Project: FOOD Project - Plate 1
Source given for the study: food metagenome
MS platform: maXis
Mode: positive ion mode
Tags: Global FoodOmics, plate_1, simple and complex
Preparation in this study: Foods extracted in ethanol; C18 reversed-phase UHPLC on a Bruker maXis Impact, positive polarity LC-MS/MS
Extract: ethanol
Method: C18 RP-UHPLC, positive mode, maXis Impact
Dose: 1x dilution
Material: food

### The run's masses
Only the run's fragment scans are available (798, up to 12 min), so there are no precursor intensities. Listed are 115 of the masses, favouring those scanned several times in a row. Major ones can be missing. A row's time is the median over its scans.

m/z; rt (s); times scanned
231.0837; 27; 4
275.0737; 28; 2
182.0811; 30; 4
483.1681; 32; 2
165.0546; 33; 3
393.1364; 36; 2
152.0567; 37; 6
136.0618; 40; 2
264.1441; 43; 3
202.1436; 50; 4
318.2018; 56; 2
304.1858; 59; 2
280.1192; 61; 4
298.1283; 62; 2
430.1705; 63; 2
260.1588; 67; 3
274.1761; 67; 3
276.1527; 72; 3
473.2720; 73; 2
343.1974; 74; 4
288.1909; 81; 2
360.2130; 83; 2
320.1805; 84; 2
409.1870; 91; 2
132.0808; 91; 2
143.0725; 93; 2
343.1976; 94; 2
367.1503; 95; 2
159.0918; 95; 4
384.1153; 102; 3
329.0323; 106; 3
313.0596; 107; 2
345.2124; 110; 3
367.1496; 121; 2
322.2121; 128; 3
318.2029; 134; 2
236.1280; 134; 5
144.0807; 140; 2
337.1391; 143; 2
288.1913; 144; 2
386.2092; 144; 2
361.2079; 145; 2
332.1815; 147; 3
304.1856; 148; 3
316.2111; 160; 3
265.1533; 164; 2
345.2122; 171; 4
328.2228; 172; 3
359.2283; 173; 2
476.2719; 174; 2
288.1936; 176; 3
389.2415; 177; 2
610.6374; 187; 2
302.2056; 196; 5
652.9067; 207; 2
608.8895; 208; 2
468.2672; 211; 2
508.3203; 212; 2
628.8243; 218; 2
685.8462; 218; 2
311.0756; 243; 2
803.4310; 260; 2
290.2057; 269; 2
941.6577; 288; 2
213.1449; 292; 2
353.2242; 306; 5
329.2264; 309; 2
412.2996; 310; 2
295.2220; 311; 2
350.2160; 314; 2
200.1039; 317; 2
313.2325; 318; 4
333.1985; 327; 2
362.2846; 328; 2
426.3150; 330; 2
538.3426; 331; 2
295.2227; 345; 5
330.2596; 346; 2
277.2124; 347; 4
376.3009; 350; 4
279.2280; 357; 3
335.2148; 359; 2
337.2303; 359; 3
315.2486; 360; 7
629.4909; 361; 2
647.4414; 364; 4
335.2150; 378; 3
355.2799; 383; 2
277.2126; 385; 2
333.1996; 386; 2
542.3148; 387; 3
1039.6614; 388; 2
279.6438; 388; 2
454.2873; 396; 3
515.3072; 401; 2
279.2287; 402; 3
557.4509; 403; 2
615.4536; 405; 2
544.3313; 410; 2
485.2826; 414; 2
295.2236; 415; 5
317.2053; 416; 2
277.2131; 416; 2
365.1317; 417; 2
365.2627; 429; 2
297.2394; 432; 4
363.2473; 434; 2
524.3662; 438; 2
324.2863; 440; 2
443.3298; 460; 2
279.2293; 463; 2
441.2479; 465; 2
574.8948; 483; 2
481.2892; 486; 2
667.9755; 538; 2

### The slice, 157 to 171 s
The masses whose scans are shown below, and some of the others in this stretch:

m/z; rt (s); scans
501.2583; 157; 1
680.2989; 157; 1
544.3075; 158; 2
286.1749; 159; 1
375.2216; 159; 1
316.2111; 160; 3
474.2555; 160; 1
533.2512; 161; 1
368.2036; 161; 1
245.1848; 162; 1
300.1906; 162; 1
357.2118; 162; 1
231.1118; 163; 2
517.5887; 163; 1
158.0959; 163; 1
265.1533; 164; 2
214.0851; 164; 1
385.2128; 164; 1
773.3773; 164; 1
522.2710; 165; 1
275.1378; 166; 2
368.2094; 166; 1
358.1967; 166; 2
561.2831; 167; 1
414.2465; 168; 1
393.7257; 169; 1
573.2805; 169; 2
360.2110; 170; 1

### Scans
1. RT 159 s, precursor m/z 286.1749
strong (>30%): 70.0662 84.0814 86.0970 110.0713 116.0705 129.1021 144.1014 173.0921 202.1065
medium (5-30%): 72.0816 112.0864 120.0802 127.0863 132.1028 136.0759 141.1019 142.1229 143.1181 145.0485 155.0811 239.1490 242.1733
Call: Ion formula probably C13H24N3O4+. Another ion of the same compound would help confirm this. (p = 0.60).
Peaks: 70.0662: C4H8N+ | 72.0816: C4H10N+ | 84.0814: C5H10N+ | 86.0970: C5H12N+ | 110.0713: C5H8N3+ | 112.0864: C5H10N3+ | 116.0705: C5H10NO2+ | 120.0802: C8H10N+ | 127.0863: C6H11N2O+ | 132.1028: C6H14NO2+ | 136.0759: C8H10NO+ | 141.1019: C7H13N2O+ | 142.1229: C8H16NO+ | 143.1181: C7H15N2O+ | 144.1014: C7H14NO2+ | 155.0811: C7H11N2O2+ | 173.0921: C7H13N2O3+ | 202.1065: C9H16NO4+ (loss of C4H8N2)

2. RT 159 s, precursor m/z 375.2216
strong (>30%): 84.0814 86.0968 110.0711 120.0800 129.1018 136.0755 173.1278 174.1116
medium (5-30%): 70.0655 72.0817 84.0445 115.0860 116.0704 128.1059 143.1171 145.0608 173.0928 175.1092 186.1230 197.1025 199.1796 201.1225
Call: Ion formula probably C16H31N4O6+. Another ion of the same compound would help confirm this. (p = 0.54).
Peaks: 70.0655: C4H8N+ | 72.0817: C4H10N+ | 84.0445: C4H6NO+ | 84.0814: C5H10N+ | 86.0968: C5H12N+ | 110.0711: C5H8N3+ | 115.0860: C5H11N2O+ | 116.0704: C5H10NO2+ | 120.0800: C8H10N+ | 136.0755: C8H10NO+ | 143.1171: C7H15N2O+ | 145.0608: C5H9N2O3+ | 173.0928: C7H13N2O3+ | 173.1278: C8H17N2O2+ | 174.1116: C8H16NO3+ | 175.1092: C10H13N3+• | 186.1230: C8H16N3O2+ | 199.1796: C11H23N2O+ | 201.1225: C9H17N2O3+

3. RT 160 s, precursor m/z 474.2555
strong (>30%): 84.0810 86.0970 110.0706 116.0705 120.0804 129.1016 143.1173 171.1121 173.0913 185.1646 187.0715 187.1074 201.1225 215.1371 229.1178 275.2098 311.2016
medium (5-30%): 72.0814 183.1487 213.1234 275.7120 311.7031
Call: Ion formula probably C20H36N5O8+. This spectrum alone may not be enough to confirm it. (p = 0.64).
Peaks: 72.0814: C4H10N+ | 84.0810: C5H10N+ | 86.0970: C5H12N+ | 110.0706: C5H8N3+ | 116.0705: C5H10NO2+ | 120.0804: C8H10N+ | 143.1173: C7H15N2O+ | 171.1121: C8H15N2O2+ | 173.0913: C7H13N2O3+ | 183.1487: C10H19N2O+ | 185.1646: C10H21N2O+ | 187.0715: C7H11N2O4+ | 187.1074: C8H15N2O3+ | 201.1225: C9H17N2O3+ | 213.1234: C10H17N2O3+ | 229.1178: C10H17N2O4+

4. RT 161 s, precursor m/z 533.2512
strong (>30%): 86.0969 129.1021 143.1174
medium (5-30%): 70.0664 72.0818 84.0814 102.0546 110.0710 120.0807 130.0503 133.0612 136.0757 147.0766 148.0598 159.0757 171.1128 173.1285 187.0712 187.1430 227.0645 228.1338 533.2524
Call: Low-mass fragments fit 130.0503 C5H8NO3+, 120.0807 C8H10N+, 102.0546 C4H8NO2+, 86.0969 C5H12N+, 84.0814 C5H10N+, 72.0818 C4H10N+. Possible markers: 120.0807 (phenylalanine immonium), 86.0969 (leucine or isoleucine immonium), 84.0814 (lysine or pipecolate immonium).

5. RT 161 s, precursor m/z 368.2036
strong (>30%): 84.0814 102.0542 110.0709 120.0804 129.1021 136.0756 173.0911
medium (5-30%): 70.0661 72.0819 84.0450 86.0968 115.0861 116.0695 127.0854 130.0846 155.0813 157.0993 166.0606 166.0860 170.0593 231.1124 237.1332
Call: Low-mass fragments fit 120.0804 C8H10N+, 116.0695 C5H10NO2+, 115.0861 C5H11N2O+, 102.0542 C4H8NO2+, 86.0968 C5H12N+, 84.0814 C5H10N+, 84.0450 C4H6NO+, 72.0819 C4H10N+, 70.0661 C4H8N+. Possible markers: 120.0804 (phenylalanine immonium), 86.0968 (leucine or isoleucine immonium), 84.0814 (lysine or pipecolate immonium).

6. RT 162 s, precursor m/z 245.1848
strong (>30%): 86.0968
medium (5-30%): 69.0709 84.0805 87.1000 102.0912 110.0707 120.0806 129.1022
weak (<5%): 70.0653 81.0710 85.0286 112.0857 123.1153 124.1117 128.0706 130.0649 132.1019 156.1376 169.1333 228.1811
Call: C12H24N2O3, [M+H]+: Leucylleucine or an isomer (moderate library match). CC(C)CC(N)C(=O)NC(CC(C)C)C(=O)O The spectrum does not separate it from H-Leu-Ile-OH (CCC(C)C(NC(=O)C(N)CC(C)C)C(=O)O).
Peaks: 70.0653: C4H8N+ | 84.0805: C5H10N+ | 86.0968: C5H12N+ | 120.0806: C8H10N+ | 132.1019: C6H14NO2+

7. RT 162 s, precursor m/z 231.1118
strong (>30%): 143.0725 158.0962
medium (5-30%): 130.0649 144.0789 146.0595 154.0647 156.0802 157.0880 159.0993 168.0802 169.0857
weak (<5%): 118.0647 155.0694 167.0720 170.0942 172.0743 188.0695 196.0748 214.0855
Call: Neutral formula C13H14N2O2 ([M+H]+); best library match Tetrahydroharman-3-carboxylic acid, SMILES CC1NC(C(=O)O)Cc2c1[nH]c1ccccc21.
Peaks: 118.0647: C8H8N+ | 130.0649: C9H8N+ indolylmethyl (quinolinium) | 143.0725: C10H9N+• | 146.0595: C9H8NO+ (loss of C4H7NO) | 154.0647: C11H8N+ (loss of C2H7NO2) | 156.0802: C11H10N+ (loss of C2H5NO2) | 157.0880: C11H11N+• | 158.0962: C11H12N+ (loss of C2H3NO2) | 168.0802: C12H10N+ (loss of CH5NO2) | 188.0695: C11H10NO2+ (loss of C2H5N) | 196.0748: C13H10NO+ (loss of H2O + NH3) | 214.0855: C13H12NO2+ (loss of NH3)

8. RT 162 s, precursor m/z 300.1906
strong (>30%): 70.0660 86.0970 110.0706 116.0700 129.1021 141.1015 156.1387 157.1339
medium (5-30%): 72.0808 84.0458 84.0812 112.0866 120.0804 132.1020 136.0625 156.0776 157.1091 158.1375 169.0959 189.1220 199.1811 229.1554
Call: Low-mass fragments fit 120.0804 C8H10N+, 116.0700 C5H10NO2+, 86.0970 C5H12N+, 84.0812 C5H10N+, 72.0808 C4H10N+, 70.0660 C4H8N+. Possible markers: 86.0970 (leucine or isoleucine immonium), 84.0812 (lysine or pipecolate immonium), 70.0660 (proline immonium). Formula candidates: C14H26N3O4+, score 0.34.

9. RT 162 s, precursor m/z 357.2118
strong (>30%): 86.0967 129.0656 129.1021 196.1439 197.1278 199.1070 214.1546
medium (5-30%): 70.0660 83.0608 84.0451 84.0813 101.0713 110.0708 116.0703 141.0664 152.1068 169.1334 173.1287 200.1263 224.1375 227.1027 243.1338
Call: C16H29N4O5+; most likely C16H28N4O5 as [M+H]+. No structure assigned. (p = 0.89).
Peaks: 70.0660: C4H8N+ | 83.0608: C4H7N2+ | 84.0451: C4H6NO+ | 84.0813: C5H10N+ | 86.0967: C5H12N+ | 101.0713: C4H9N2O+ | 110.0708: C5H8N3+ | 116.0703: C5H10NO2+ | 129.0656: C5H9N2O2+ | 141.0664: C6H9N2O2+ | 152.1068: C9H14NO+ | 169.1334: C9H17N2O+ | 173.1287: C8H17N2O2+ | 196.1439: C10H18N3O+ | 197.1278: C10H17N2O2+ | 199.1070: C9H15N2O3+ | 214.1546: C10H20N3O2+ | 227.1027: C10H15N2O4+ | 243.1338: C11H19N2O4+

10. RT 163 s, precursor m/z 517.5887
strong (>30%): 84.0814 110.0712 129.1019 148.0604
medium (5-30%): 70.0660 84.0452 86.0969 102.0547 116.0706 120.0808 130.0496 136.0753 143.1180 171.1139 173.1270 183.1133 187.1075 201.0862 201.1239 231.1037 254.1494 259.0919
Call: Low-mass fragments fit 130.0496 C5H8NO3+, 120.0808 C8H10N+, 116.0706 C5H10NO2+, 102.0547 C4H8NO2+, 86.0969 C5H12N+, 84.0814 C5H10N+, 84.0452 C4H6NO+, 70.0660 C4H8N+. Possible markers: 86.0969 (leucine or isoleucine immonium), 84.0814 (lysine or pipecolate immonium), 84.0452 (glutamate or glutamine fragment).

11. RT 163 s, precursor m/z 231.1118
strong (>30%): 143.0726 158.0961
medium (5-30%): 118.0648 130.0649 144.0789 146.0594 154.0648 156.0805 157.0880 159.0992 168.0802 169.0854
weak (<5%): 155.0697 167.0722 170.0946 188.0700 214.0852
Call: [M+H]+, C13H14N2O2, CC1NC(C(=O)O)Cc2c1[nH]c1ccccc21, Tetrahydroharman-3-carboxylic acid [level 2].
Peaks: 118.0648: C8H8N+ | 130.0649: C9H8N+ indolylmethyl (quinolinium) | 143.0726: C10H9N+• | 146.0594: C9H8NO+ (loss of C4H7NO) | 154.0648: C11H8N+ (loss of C2H7NO2) | 156.0805: C11H10N+ (loss of C2H5NO2) | 157.0880: C11H11N+• | 158.0961: C11H12N+ (loss of C2H3NO2) | 168.0802: C12H10N+ (loss of CH5NO2) | 188.0700: C11H10NO2+ (loss of C2H5N) | 214.0852: C13H12NO2+ (loss of NH3)

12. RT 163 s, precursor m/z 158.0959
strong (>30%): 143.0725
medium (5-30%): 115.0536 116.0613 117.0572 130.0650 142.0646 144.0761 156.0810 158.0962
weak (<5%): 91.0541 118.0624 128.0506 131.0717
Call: The ion is C11H12N+. May be an in-source fragment. (p = 1.00).
Peaks: 115.0536: C9H7+ (loss of C2H5N) | 117.0572: C8H7N+• | 130.0650: C9H8N+ (loss of C2H4) | 142.0646: C10H8N+ (loss of CH4) | 143.0725: C10H9N+• | 158.0962: precursor

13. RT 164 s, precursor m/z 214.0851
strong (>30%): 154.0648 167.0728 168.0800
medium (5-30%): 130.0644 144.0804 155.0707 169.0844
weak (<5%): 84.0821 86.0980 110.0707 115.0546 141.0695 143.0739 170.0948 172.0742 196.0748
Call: Elutes with scan 7, and the two masses fit one molecule, C13H14N2O2, as [M+H]+ there and [M+H-NH3]+ here. The ion is then C13H12NO2+.
Ranked candidates for C13H11NO2 [M+H]+: 5-(1H-indol-3-yl)penta-2,4-dienoic acid, O=C(O)C=CC=Cc1c[nH]c2ccccc12 7% | 2-(3H-pyrrolo[1,2-a]indol-3-yl)acetic acid, O=C(O)CC1C=Cn2c1cc1ccccc12 5% | none of these 88%
Peaks: 130.0644: C9H8N+ (loss of C4H4O2) | 144.0804: C10H10N+ (loss of C3H2O2) | 154.0648: C11H8N+ (loss of C2H4O2) | 167.0728: C12H9N+• | 168.0800: C12H10N+ (loss of CH2O2)

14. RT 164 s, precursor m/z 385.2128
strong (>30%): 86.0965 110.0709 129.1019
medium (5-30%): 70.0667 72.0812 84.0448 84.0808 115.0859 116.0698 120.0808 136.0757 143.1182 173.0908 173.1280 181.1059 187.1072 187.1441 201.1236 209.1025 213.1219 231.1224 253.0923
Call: Low-mass fragments fit 120.0808 C8H10N+, 116.0698 C5H10NO2+, 115.0859 C5H11N2O+, 86.0965 C5H12N+, 84.0808 C5H10N+, 84.0448 C4H6NO+, 72.0812 C4H10N+. Possible markers: 120.0808 (phenylalanine immonium), 86.0965 (leucine or isoleucine immonium), 84.0808 (lysine or pipecolate immonium).

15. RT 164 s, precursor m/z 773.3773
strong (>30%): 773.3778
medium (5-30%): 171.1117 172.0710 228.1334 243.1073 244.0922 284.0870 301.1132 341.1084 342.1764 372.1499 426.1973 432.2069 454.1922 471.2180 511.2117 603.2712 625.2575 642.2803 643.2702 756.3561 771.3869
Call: No annotation.

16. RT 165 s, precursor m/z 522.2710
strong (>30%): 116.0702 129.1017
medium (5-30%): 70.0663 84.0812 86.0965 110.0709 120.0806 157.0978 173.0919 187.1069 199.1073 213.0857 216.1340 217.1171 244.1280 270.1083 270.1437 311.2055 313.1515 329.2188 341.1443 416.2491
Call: Low-mass fragments fit 120.0806 C8H10N+, 116.0702 C5H10NO2+, 86.0965 C5H12N+, 84.0812 C5H10N+, 70.0663 C4H8N+. Possible markers: 86.0965 (leucine or isoleucine immonium), 84.0812 (lysine or pipecolate immonium), 70.0663 (proline immonium).

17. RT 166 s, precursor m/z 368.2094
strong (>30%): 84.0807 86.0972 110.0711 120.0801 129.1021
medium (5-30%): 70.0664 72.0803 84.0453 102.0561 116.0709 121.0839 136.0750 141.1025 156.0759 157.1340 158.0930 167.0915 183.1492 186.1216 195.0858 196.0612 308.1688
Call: Low-mass fragments fit 116.0709 C5H10NO2+, 102.0561 C4H8NO2+, 86.0972 C5H12N+, 84.0807 C5H10N+, 84.0453 C4H6NO+, 72.0803 C4H10N+. Possible markers: 86.0972 (leucine or isoleucine immonium), 84.0807 (lysine or pipecolate immonium).

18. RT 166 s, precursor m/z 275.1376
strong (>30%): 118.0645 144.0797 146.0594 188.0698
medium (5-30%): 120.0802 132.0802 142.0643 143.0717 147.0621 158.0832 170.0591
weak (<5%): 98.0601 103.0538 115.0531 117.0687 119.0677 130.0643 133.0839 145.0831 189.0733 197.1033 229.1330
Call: [M+H]+ of C15H18N2O3; a weak lead is 3-(1H-indol-3-yl)-2-(2-methylpropanamido)propanoic acid, CC(C)C(=O)NC(Cc1c[nH]c2ccccc12)C(=O)O or something close to it. (p = 0.52).
Peaks: 98.0601: C5H8NO+ | 118.0645: C8H8N+ | 120.0802: C8H10N+ | 130.0643: C9H8N+ | 132.0802: C9H10N+ | 142.0643: C10H8N+ | 144.0797: C10H10N+ | 146.0594: C9H8NO+ | 158.0832: C10H10N2+• | 170.0591: C11H8NO+ | 188.0698: C11H10NO2+ (loss of C4H9NO)

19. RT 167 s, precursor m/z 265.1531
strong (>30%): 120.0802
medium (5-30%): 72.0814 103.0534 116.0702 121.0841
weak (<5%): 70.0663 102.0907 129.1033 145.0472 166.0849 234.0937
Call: C14H21N2O3+; most likely C14H20N2O3 as [M+H]+. No structure assigned. (p = 0.96).
Ranked candidates for C14H20N2O3 [M+H]+: Valylphenylalanine, CC(C)C(N)C(=O)NC(Cc1ccccc1)C(=O)O 10% | none of these 90%
Peaks: 70.0663: C4H8N+ | 72.0814: C4H10N+ | 103.0534: C8H7+ | 116.0702: C5H10NO2+ | 120.0802: C8H10N+

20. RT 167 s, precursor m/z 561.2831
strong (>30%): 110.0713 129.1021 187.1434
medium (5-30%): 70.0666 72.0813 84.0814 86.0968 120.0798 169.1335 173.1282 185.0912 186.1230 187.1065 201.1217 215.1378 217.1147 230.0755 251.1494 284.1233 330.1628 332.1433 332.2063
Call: Low-mass fragments fit 86.0968 C5H12N+, 84.0814 C5H10N+, 72.0813 C4H10N+. Possible markers: 86.0968 (leucine or isoleucine immonium).

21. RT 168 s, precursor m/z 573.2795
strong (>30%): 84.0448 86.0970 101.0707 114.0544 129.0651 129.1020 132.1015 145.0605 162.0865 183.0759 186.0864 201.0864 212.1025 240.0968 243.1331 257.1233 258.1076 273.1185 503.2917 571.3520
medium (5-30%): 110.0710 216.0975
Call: Low-mass fragments fit 145.0605 C5H9N2O3+, 101.0707 C4H9N2O+, 86.0970 C5H12N+, 84.0448 C4H6NO+. Possible markers: 86.0970 (leucine or isoleucine immonium), 84.0448 (glutamate or glutamine fragment).

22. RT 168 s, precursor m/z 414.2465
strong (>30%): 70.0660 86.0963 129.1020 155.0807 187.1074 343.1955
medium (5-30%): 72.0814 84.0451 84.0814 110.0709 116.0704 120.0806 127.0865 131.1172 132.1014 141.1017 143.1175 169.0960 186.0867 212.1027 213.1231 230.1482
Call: Low-mass fragments fit 120.0806 C8H10N+, 116.0704 C5H10NO2+, 86.0963 C5H12N+, 84.0814 C5H10N+, 84.0451 C4H6NO+, 72.0814 C4H10N+, 70.0660 C4H8N+. Possible markers: 120.0806 (phenylalanine immonium), 86.0963 (leucine or isoleucine immonium), 84.0814 (lysine or pipecolate immonium).

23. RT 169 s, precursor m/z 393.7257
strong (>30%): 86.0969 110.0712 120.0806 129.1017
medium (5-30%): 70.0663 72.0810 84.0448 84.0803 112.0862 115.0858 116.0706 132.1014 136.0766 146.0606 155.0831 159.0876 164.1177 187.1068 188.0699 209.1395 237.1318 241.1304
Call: Low-mass fragments fit 136.0766 C8H10NO+, 120.0806 C8H10N+, 116.0706 C5H10NO2+, 115.0858 C5H11N2O+, 86.0969 C5H12N+, 84.0803 C5H10N+, 84.0448 C4H6NO+, 72.0810 C4H10N+, 70.0663 C4H8N+. Possible markers: 120.0806 (phenylalanine immonium), 86.0969 (leucine or isoleucine immonium), 84.0803 (lysine or pipecolate immonium).

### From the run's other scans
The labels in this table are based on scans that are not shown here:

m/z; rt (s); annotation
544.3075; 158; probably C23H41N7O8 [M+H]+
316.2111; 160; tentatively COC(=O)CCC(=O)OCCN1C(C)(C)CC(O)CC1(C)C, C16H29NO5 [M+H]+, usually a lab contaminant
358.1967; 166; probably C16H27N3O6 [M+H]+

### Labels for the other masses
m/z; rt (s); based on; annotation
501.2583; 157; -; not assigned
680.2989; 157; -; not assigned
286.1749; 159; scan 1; tentatively C13H24N3O4+
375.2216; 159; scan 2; tentatively C16H31N4O6+
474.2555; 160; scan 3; tentatively C20H36N5O8+
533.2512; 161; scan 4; not assigned
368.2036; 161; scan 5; not assigned
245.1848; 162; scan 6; tentatively Leucylleucine or an isomer, C12H24N2O3 [M+H]+
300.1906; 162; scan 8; not assigned
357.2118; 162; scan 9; probably C16H28N4O5 [M+H]+
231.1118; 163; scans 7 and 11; putatively Tetrahydroharman-3-carboxylic acid, C13H14N2O2 [M+H]+
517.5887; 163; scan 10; not assigned
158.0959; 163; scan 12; C11H12N+
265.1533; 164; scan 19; probably C14H20N2O3 [M+H]+
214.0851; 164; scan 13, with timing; probably [M+H-NH3]+ of the molecule that gives 231.1118 (putatively Tetrahydroharman-3-carboxylic acid)
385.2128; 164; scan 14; not assigned
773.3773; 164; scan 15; not assigned
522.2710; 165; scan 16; not assigned
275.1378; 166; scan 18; tentatively 3-(1H-indol-3-yl)-2-(2-methylpropanamido)propanoic acid or an isomer, C15H18N2O3 [M+H]+
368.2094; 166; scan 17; not assigned
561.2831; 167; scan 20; not assigned
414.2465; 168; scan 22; not assigned
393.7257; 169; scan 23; not assigned
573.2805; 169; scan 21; not assigned
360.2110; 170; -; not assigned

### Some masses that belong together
- At 163 s, 2 masses probably come from one molecule, putatively Tetrahydroharman-3-carboxylic acid (C13H14N2O2): 231.1118 [M+H]+ and 214.0851 [M+H-NH3]+.